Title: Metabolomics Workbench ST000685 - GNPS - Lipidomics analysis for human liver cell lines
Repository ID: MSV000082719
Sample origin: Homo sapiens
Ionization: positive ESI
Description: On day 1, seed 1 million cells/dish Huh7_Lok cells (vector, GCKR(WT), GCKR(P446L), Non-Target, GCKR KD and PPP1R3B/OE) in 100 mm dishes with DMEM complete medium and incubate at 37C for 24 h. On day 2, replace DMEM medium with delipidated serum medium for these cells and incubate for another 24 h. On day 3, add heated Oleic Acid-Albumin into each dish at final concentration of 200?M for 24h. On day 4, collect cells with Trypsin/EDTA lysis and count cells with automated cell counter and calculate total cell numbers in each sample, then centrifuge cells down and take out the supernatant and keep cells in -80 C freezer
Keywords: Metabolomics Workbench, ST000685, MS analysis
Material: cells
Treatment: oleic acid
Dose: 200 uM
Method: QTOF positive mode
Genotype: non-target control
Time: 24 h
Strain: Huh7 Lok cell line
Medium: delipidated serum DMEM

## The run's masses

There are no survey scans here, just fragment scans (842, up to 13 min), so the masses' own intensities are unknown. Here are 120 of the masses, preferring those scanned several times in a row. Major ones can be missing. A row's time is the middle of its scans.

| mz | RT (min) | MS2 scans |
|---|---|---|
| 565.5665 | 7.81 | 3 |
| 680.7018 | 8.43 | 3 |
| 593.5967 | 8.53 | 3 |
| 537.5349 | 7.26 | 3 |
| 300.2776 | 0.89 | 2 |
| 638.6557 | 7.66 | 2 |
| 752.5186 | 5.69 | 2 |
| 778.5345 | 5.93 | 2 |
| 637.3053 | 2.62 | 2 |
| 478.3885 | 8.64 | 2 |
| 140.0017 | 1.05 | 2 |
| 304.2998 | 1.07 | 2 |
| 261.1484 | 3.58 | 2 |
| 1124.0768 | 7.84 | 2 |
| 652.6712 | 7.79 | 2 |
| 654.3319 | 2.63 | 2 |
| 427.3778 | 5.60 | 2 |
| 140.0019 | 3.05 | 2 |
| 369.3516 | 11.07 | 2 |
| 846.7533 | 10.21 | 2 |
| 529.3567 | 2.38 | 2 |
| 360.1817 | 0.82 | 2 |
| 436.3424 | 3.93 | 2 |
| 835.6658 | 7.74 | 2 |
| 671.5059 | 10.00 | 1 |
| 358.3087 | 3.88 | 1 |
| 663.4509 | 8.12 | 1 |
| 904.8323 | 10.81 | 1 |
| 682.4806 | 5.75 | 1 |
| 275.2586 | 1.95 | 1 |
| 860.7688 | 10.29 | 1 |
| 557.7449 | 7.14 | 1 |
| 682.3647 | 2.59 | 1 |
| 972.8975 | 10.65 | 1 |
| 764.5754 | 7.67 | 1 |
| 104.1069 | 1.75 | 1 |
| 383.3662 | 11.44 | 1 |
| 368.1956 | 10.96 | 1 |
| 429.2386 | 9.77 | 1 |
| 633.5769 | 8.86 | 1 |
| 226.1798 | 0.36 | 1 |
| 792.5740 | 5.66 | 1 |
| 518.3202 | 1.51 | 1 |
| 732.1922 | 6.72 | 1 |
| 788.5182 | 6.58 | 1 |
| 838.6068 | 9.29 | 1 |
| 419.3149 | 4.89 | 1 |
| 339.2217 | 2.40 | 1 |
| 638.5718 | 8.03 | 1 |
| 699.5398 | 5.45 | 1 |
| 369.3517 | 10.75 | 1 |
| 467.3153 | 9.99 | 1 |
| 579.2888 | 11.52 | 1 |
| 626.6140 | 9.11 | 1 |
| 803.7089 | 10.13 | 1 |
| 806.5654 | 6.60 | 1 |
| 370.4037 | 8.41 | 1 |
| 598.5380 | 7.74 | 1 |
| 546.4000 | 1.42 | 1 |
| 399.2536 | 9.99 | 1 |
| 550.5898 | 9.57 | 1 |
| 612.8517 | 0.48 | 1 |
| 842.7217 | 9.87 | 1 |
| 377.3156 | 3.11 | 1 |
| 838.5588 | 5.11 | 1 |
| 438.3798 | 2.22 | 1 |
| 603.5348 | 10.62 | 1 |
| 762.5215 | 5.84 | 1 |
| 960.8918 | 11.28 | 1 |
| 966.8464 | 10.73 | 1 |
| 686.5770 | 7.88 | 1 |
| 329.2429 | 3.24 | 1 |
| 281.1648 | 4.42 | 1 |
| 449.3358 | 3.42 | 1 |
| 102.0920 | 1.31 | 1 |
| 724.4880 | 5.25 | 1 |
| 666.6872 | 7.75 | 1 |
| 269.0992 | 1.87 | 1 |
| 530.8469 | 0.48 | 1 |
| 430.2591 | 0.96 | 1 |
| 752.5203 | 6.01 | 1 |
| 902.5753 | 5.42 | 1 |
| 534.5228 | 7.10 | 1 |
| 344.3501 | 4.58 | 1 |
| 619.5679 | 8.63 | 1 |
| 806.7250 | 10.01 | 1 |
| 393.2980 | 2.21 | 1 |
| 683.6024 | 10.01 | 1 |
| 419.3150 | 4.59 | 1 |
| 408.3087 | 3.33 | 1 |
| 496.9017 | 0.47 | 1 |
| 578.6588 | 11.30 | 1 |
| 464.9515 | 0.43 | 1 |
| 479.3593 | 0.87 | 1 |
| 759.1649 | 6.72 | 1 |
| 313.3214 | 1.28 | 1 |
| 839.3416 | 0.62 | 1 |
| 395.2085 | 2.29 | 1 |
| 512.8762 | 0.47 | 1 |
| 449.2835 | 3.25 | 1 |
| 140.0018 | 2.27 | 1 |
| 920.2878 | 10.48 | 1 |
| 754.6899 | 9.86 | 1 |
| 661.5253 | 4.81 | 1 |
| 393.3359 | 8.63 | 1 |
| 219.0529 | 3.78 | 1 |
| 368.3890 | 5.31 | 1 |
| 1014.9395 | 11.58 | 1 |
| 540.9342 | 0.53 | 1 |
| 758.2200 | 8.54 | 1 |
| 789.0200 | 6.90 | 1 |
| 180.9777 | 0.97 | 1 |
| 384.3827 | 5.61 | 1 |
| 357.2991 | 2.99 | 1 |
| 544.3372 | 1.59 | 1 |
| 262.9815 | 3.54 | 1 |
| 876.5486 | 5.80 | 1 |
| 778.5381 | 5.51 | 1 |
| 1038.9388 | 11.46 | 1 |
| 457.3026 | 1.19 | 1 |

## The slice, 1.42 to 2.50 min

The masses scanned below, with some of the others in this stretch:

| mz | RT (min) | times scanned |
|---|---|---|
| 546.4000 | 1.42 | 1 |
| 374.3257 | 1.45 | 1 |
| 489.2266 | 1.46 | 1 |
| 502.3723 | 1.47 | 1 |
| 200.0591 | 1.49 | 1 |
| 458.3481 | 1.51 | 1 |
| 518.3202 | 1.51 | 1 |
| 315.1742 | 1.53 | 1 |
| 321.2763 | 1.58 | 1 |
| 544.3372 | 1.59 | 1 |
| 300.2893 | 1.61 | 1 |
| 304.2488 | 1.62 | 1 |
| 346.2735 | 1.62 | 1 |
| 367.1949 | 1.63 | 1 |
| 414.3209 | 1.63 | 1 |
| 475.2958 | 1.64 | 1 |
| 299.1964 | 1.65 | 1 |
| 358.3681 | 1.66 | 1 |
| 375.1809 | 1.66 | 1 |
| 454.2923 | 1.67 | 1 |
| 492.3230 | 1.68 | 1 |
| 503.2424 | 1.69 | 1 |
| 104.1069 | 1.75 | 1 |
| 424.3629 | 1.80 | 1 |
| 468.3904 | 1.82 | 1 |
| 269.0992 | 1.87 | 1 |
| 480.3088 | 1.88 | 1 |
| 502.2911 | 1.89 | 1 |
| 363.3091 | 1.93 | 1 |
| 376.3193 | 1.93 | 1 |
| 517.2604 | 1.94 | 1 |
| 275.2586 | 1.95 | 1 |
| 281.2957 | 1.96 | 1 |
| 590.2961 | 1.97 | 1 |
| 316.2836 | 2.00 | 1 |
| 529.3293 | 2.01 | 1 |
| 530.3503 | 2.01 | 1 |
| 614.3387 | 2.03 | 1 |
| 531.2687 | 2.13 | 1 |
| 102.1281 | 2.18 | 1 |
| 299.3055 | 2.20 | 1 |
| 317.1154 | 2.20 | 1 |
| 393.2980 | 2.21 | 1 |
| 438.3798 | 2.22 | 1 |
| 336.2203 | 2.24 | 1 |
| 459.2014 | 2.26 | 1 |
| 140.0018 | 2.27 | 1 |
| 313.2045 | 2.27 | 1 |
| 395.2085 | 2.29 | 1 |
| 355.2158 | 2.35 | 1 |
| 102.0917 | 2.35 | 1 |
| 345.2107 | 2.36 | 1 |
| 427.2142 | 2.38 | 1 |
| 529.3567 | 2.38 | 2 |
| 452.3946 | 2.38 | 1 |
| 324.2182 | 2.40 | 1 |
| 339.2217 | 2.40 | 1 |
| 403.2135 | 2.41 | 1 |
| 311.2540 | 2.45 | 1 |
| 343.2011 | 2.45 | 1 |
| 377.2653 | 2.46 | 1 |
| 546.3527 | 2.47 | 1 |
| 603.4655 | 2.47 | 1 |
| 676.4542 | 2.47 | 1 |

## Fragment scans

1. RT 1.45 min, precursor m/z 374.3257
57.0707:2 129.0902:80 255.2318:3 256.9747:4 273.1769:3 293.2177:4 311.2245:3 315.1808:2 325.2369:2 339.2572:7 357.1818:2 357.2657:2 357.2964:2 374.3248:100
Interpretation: Ranked ion formulas (unconfirmed): C21H44NO4+ 0.72.

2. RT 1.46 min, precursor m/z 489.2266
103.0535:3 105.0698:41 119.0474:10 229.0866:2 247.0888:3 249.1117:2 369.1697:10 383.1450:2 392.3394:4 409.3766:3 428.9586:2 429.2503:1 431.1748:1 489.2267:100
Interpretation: Small ions: 105.0698 C8H9+, 103.0535 C8H7+.

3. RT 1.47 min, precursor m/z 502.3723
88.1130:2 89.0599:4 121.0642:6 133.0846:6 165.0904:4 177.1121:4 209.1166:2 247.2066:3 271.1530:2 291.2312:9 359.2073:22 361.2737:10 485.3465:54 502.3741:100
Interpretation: Likely formula C27H48O7 ([M+NH4]+, ion C27H52NO7+). Likely class: Benzene and substituted derivatives.
Peaks: 502.3741: C27H52NO7+ precursor | 485.3465: C27H49O7+ | 359.2073: C18H31O7+ | 209.1166: C12H17O3+ | 165.0904: C10H13O2+ | 121.0642: C8H9O+
Structure candidates for C27H48O7 [M+NH4]+, most likely first: CCCCCCC(C)(C)c1ccc(OCCOCCOCCOCCOCCOCCO)cc1: 13% | CCCCCCCCCc1ccc(OCCOCCOCCOCCOCCOCCO)cc1: 12% | other: 75%

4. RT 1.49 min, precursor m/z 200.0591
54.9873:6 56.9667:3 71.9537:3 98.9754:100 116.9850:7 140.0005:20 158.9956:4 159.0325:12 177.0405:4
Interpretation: Probably not a sample metabolite as such: calcium adduct ion, CaC7H14NO3+.

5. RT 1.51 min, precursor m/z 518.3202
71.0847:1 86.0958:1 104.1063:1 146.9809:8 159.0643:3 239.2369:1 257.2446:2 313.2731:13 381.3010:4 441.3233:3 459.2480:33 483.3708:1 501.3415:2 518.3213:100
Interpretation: Tentatively the lipid LPC 16:0 (C24H50NO7P, [M+Na]+).
Peaks: 518.3213: C24H50NNaO7P+ precursor | 459.2480: C21H41NaO7P+ | 381.3010: C23H41O4+ | 313.2731: C19H37O3+ | 257.2446: C16H33O2+ | 159.0643: C7H11O4+ | 146.9809: C2H5NaO4P+

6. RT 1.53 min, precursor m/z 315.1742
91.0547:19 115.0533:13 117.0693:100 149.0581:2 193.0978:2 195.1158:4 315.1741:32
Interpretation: Best ion formula, uncertain: C23H23O+.
Peaks: 315.1741: C23H23O+ precursor | 117.0693: C9H9+ | 115.0533: C9H7+ | 91.0547: C7H7+

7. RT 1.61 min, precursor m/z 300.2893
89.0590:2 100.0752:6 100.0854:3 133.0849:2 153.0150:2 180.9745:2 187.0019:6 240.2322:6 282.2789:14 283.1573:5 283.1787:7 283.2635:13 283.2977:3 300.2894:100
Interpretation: Likely formula C18H37NO2 ([M+H]+, ion C18H38NO2+).
Peaks: 300.2894: C18H38NO2+ precursor | 283.2635: C18H35O2+ | 282.2789: C18H36NO+ | 240.2322: C15H30NO+ | 100.0752: C5H10NO+

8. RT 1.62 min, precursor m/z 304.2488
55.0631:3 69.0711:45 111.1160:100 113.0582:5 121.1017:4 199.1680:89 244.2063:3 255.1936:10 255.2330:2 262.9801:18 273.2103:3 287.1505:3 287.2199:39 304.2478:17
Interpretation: [M+NH4]+ of C16H30O4, probably 2,2,4-Trimethyl-1,3-pentadienol diisobutyrate, CC(C)C(=O)OCC(C)(C)C(OC(=O)C(C)C)C(C)C. Likely class: Carboxylic acids and derivatives.
Peaks: 304.2478: C16H34NO4+ precursor | 287.2199: C16H31O4+ | 255.1936: C15H27O3+ | 199.1680: C12H23O2+ | 113.0582: C6H9O2+ | 111.1160: C8H15+
Structure candidates for C16H30O4 [M+NH4]+, most likely first: 2,2,4-Trimethyl-1,3-pentadienol diisobutyrate, CC(C)C(=O)OCC(C)(C)C(OC(=O)C(C)C)C(C)C: 88% | other: 12%

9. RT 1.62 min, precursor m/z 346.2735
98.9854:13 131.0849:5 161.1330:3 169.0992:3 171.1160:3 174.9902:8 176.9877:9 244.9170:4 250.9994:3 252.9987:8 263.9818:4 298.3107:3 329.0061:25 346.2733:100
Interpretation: Best ion formula, uncertain: C22H36NO2+. A better scan would help confirm this.

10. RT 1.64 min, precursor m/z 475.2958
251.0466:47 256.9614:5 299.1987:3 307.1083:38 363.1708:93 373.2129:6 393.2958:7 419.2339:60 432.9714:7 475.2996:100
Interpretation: Losses from the precursor: C4H8 to 419.2339. Ranked ion formulas (unconfirmed): C30H39N2O3+ 0.45.

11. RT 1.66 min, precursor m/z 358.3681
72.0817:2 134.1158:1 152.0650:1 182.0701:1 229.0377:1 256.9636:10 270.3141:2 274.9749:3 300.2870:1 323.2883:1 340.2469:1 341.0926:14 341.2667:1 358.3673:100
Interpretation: Best ion formula, uncertain: C22H48NO2+.

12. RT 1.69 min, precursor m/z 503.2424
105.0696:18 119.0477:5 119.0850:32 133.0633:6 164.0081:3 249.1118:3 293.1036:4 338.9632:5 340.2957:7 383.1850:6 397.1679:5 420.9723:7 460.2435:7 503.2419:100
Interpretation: Small ions: 119.0850 C9H11+, 105.0696 C8H9+.

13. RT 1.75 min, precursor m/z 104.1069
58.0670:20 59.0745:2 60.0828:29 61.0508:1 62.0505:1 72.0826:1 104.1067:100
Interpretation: Composition C5H14NO+; not identified further. A better scan would help confirm this.

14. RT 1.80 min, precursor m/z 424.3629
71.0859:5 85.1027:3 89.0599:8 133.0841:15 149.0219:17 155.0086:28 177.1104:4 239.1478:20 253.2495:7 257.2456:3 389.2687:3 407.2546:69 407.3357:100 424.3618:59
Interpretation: Likely Laureth-5, CCCCCCCCCCCCOCCOCCOCCOCCOCCO or a close isomer (C22H46O6, [M+NH4]+).

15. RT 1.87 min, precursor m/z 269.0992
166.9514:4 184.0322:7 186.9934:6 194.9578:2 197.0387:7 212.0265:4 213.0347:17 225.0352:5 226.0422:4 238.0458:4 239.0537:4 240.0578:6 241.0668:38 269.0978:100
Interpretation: Tentatively 2,4-Diethyl-thioxanthen-9-one, CCc1cc(CC)c2sc3ccccc3c(=O)c2c1 or a related isomer (C17H16OS, [M+H]+). The call may need more than this one scan.
Peaks: 269.0978: C17H17OS+ precursor | 241.0668: C15H13OS+ | 240.0578: C15H12OS+• | 226.0422: C14H10OS+• | 225.0352: C14H9OS+ | 213.0347: C13H9OS+ | 184.0322: C12H8S+•
Structure candidates for C17H16OS [M+H]+, most likely first: 2,4-Diethyl-thioxanthen-9-one, CCc1cc(CC)c2sc3ccccc3c(=O)c2c1: 37% | other: 63%

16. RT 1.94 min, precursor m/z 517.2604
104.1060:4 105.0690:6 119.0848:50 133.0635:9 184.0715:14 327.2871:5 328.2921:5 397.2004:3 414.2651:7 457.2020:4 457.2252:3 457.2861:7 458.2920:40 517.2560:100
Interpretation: Best ion formula, uncertain: C21H37N6O9+. The call may need more than this one scan.
Peaks: 517.2560: C21H37N6O9+ precursor | 457.2252: C20H33N4O8+ | 457.2020: C18H29N6O8+ | 397.2004: C13H29N6O8+ | 184.0715: C7H10N3O3+ | 133.0635: C9H9O+ | 119.0848: C9H11+ | 105.0690: C8H9+ | 104.1060: C5H14NO+

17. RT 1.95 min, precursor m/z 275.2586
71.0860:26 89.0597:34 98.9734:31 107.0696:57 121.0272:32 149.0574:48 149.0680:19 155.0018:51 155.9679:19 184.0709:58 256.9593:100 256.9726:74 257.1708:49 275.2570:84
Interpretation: Small ions: 107.0696 C4H11O3+, 89.0597 C4H9O2+, 71.0860 C5H11+.

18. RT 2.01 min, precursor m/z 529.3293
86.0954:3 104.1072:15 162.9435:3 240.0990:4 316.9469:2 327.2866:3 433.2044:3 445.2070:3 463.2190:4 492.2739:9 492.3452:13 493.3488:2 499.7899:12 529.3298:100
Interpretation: Small ions: 104.1072 C5H14NO+, 86.0954 C5H12N+.

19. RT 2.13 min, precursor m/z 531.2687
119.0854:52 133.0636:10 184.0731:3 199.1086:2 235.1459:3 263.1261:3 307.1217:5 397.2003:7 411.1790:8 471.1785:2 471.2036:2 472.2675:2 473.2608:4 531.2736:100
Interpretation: Small ions: 119.0854 C9H11+. Ranked ion formulas (unconfirmed): C26H40N2NaO8+ 0.09.

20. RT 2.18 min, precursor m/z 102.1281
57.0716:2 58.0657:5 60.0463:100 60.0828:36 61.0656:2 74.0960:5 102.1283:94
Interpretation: Best ion formula, uncertain: C6H16N+. Much of the strong signal is not assigned to this ion.

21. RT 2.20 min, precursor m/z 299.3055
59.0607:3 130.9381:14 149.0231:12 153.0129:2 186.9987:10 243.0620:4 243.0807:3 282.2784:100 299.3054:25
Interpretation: Best ion formula, uncertain: C18H39N2O+.
Peaks: 299.3054: C18H39N2O+ precursor | 282.2784: C18H36NO+
Structure candidates for C18H38N2O [M+H]+, most likely first: N-(2-aminoethyl)hexadecanamide, CCCCCCCCCCCCCCCC(=O)NCCN: 25% | CCCCCCCCCCCCCCC(=O)NCCCN (in silico): 7% | other: 68%

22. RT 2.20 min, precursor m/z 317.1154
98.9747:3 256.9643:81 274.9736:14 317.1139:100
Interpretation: Best ion formula, uncertain: C14H22O6P+. May be an in-source fragment.

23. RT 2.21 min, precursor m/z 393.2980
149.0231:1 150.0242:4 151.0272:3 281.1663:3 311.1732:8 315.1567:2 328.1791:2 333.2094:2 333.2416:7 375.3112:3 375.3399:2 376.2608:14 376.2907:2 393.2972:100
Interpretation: Composition C22H42NaO4+; not identified further. Another ion of the same compound would help confirm this.

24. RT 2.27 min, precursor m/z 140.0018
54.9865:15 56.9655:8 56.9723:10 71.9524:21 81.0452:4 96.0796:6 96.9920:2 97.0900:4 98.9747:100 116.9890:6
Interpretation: Likely inorganic or metal-containing ion.

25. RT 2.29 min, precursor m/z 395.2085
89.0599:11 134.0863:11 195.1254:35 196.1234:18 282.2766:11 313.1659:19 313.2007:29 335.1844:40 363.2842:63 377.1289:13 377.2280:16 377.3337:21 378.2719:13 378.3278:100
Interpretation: Losses from the precursor: C2H4O2 to 335.1844. Small ions: 89.0599 C4H9O2+.

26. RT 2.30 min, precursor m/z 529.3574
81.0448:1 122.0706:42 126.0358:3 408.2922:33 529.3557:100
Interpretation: Likely formula C30H49N4O2S ([M]+, ion C30H49N4O2S+).
Peaks: 529.3557: C30H49N4O2S+ precursor | 408.2922: C24H42NO2S+ | 126.0358: C6H8NS+ | 122.0706: C6H8N3+
Structure candidates for C30H49N4O2S [M]+, most likely first: CCCCCCCCC=CCCCCCCCC(=O)OCCc1sc[n+](Cc2cnc(C)nc2N)c1C (in silico): 14% | other: 86%

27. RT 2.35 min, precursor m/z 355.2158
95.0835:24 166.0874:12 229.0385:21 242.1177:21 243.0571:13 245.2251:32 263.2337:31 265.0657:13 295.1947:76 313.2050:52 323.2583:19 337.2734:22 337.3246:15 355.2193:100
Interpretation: Losses from the precursor: C2H2O to 313.2050, C2H4O2 to 295.1947.

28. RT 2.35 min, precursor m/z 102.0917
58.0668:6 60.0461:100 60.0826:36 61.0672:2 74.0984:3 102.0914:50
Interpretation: Best ion formula, uncertain: C5H12NO+.

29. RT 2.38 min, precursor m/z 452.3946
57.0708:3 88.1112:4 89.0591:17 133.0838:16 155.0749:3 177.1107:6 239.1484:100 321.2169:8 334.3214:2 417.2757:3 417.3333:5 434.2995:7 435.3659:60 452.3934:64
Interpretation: Tentatively CCCCCCCCCCCCCCOCCOCCOCCOCCOCCO or a related isomer (C24H50O6, [M+NH4]+). Likely class: Organooxygen compounds.
Peaks: 452.3934: C24H54NO6+ precursor | 435.3659: C24H51O6+ | 239.1484: C10H23O6+
Structure candidates for C24H50O6 [M+NH4]+, most likely first: CCCCCCCCCCCCCCOCCOCCOCCOCCOCCO: 43% | CCCCCCCCCCCCC(C)OCCOCCOCCOCCOCCO (in silico): 5% | other: 52%

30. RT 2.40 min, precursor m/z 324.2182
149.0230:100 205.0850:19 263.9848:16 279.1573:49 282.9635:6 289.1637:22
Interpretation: Ranked ion formulas (unconfirmed): C18H30NO4+ 0.21.

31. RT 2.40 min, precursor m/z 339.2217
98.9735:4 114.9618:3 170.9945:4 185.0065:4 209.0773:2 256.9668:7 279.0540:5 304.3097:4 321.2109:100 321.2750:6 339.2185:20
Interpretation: Losses from the precursor: H2O to 321.2109. Ranked ion formulas (unconfirmed): C13H31N4O6+ 0.13.

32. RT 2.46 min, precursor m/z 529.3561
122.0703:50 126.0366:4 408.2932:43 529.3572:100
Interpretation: Likely formula C30H49N4O2S ([M]+, ion C30H49N4O2S+). Likely class: Diazines.
Peaks: 529.3572: C30H49N4O2S+ precursor | 408.2932: C24H42NO2S+ | 126.0366: C6H8NS+ | 122.0703: C6H8N3+
Structure candidates for C30H49N4O2S [M]+, most likely first: CCCCCCCCC=CCCCCCCCC(=O)OCCc1sc[n+](Cc2cnc(C)nc2N)c1C (in silico): 14% | other: 86%

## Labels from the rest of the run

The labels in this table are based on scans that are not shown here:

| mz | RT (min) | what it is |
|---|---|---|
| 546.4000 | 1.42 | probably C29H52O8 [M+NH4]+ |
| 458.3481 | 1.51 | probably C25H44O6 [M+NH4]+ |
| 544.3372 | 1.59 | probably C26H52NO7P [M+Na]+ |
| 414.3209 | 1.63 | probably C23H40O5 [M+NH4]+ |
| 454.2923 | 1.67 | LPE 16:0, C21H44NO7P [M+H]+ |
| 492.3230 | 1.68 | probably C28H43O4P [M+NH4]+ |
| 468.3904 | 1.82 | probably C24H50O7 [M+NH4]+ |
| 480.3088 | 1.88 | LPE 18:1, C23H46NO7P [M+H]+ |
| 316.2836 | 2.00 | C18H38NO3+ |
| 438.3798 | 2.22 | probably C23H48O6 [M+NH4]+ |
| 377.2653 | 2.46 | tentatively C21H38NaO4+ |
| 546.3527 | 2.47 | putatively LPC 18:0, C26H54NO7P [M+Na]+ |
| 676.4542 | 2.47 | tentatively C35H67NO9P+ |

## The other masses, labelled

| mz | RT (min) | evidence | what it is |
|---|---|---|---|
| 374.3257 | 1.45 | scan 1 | unlabelled |
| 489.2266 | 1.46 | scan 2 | unlabelled |
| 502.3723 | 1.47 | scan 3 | probably C27H48O7 [M+NH4]+ |
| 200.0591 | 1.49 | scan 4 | probably a calcium adduct ion |
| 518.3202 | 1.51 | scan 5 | tentatively LPC 16:0, C24H50NO7P [M+Na]+ |
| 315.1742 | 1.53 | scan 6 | tentatively C23H23O+ |
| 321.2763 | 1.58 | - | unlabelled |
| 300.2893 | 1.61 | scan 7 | probably C18H37NO2 [M+H]+ |
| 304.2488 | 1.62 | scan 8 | likely 2,2,4-Trimethyl-1,3-pentadienol diisobutyrate, C16H30O4 [M+NH4]+, usually a lab contaminant |
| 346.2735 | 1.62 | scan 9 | tentatively C22H36NO2+ |
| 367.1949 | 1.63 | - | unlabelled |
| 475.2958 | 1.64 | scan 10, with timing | probably [M+H]+ of the molecule that gives 492.3230 (C28H43O4P) |
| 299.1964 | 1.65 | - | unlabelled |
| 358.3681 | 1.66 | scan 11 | tentatively C22H48NO2+ |
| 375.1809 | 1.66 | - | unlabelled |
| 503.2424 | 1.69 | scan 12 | unlabelled |
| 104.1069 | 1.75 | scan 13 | probably C5H14NO+ |
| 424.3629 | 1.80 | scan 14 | likely Laureth-5 or an isomer, C22H46O6 [M+NH4]+, usually a lab contaminant |
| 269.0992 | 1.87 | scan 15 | tentatively 2,4-Diethyl-thioxanthen-9-one or an isomer, C17H16OS [M+H]+, usually a lab contaminant |
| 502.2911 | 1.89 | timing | probably [M+Na]+ of the molecule that gives 480.3088 (LPE 18:1) |
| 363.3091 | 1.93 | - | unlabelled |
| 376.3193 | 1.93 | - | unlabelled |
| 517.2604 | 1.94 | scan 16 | tentatively C21H37N6O9+ |
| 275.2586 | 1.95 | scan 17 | unlabelled |
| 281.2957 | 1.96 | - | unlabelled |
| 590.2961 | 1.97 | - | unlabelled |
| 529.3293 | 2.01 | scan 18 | unlabelled |
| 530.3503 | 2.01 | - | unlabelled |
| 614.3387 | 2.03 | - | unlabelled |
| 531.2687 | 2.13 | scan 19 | unlabelled |
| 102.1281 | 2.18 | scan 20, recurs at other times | tentatively C6H16N+ (the spectrum may be mixed) (perhaps background, or a peak's tail) |
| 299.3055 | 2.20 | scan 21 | tentatively C18H39N2O+ |
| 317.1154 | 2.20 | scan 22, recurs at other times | tentatively C14H22O6P+ (perhaps background, or a peak's tail) |
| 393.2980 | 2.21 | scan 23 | probably C22H42NaO4+ |
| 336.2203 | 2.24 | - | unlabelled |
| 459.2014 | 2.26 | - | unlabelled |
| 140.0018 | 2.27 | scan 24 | probably an inorganic or metal-containing ion |
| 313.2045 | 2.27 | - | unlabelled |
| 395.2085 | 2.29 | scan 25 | unlabelled |
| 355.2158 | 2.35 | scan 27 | unlabelled |
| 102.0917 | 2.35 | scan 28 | tentatively C5H12NO+ |
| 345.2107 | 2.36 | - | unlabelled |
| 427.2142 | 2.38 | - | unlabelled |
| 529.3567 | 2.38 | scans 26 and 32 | probably C30H49N4O2S [M]+ |
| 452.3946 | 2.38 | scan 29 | tentatively CCCCCCCCCCCCCCOCCOCCOCCOCCOCCO or an isomer, C24H50O6 [M+NH4]+, usually a lab contaminant |
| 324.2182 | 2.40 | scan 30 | unlabelled |
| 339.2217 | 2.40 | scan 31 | unlabelled |
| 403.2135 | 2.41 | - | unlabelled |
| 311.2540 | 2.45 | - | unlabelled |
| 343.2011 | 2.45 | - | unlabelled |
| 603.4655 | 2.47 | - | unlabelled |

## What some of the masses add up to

- At 1.68 min, 2 masses probably come from one molecule, C28H43O4P: 492.3230 [M+NH4]+ and 475.2958 [M+H]+.
- At 1.88 min, 2 masses probably come from one molecule, LPE 18:1 (C23H46NO7P): 480.3088 [M+H]+ and 502.2911 [M+Na]+.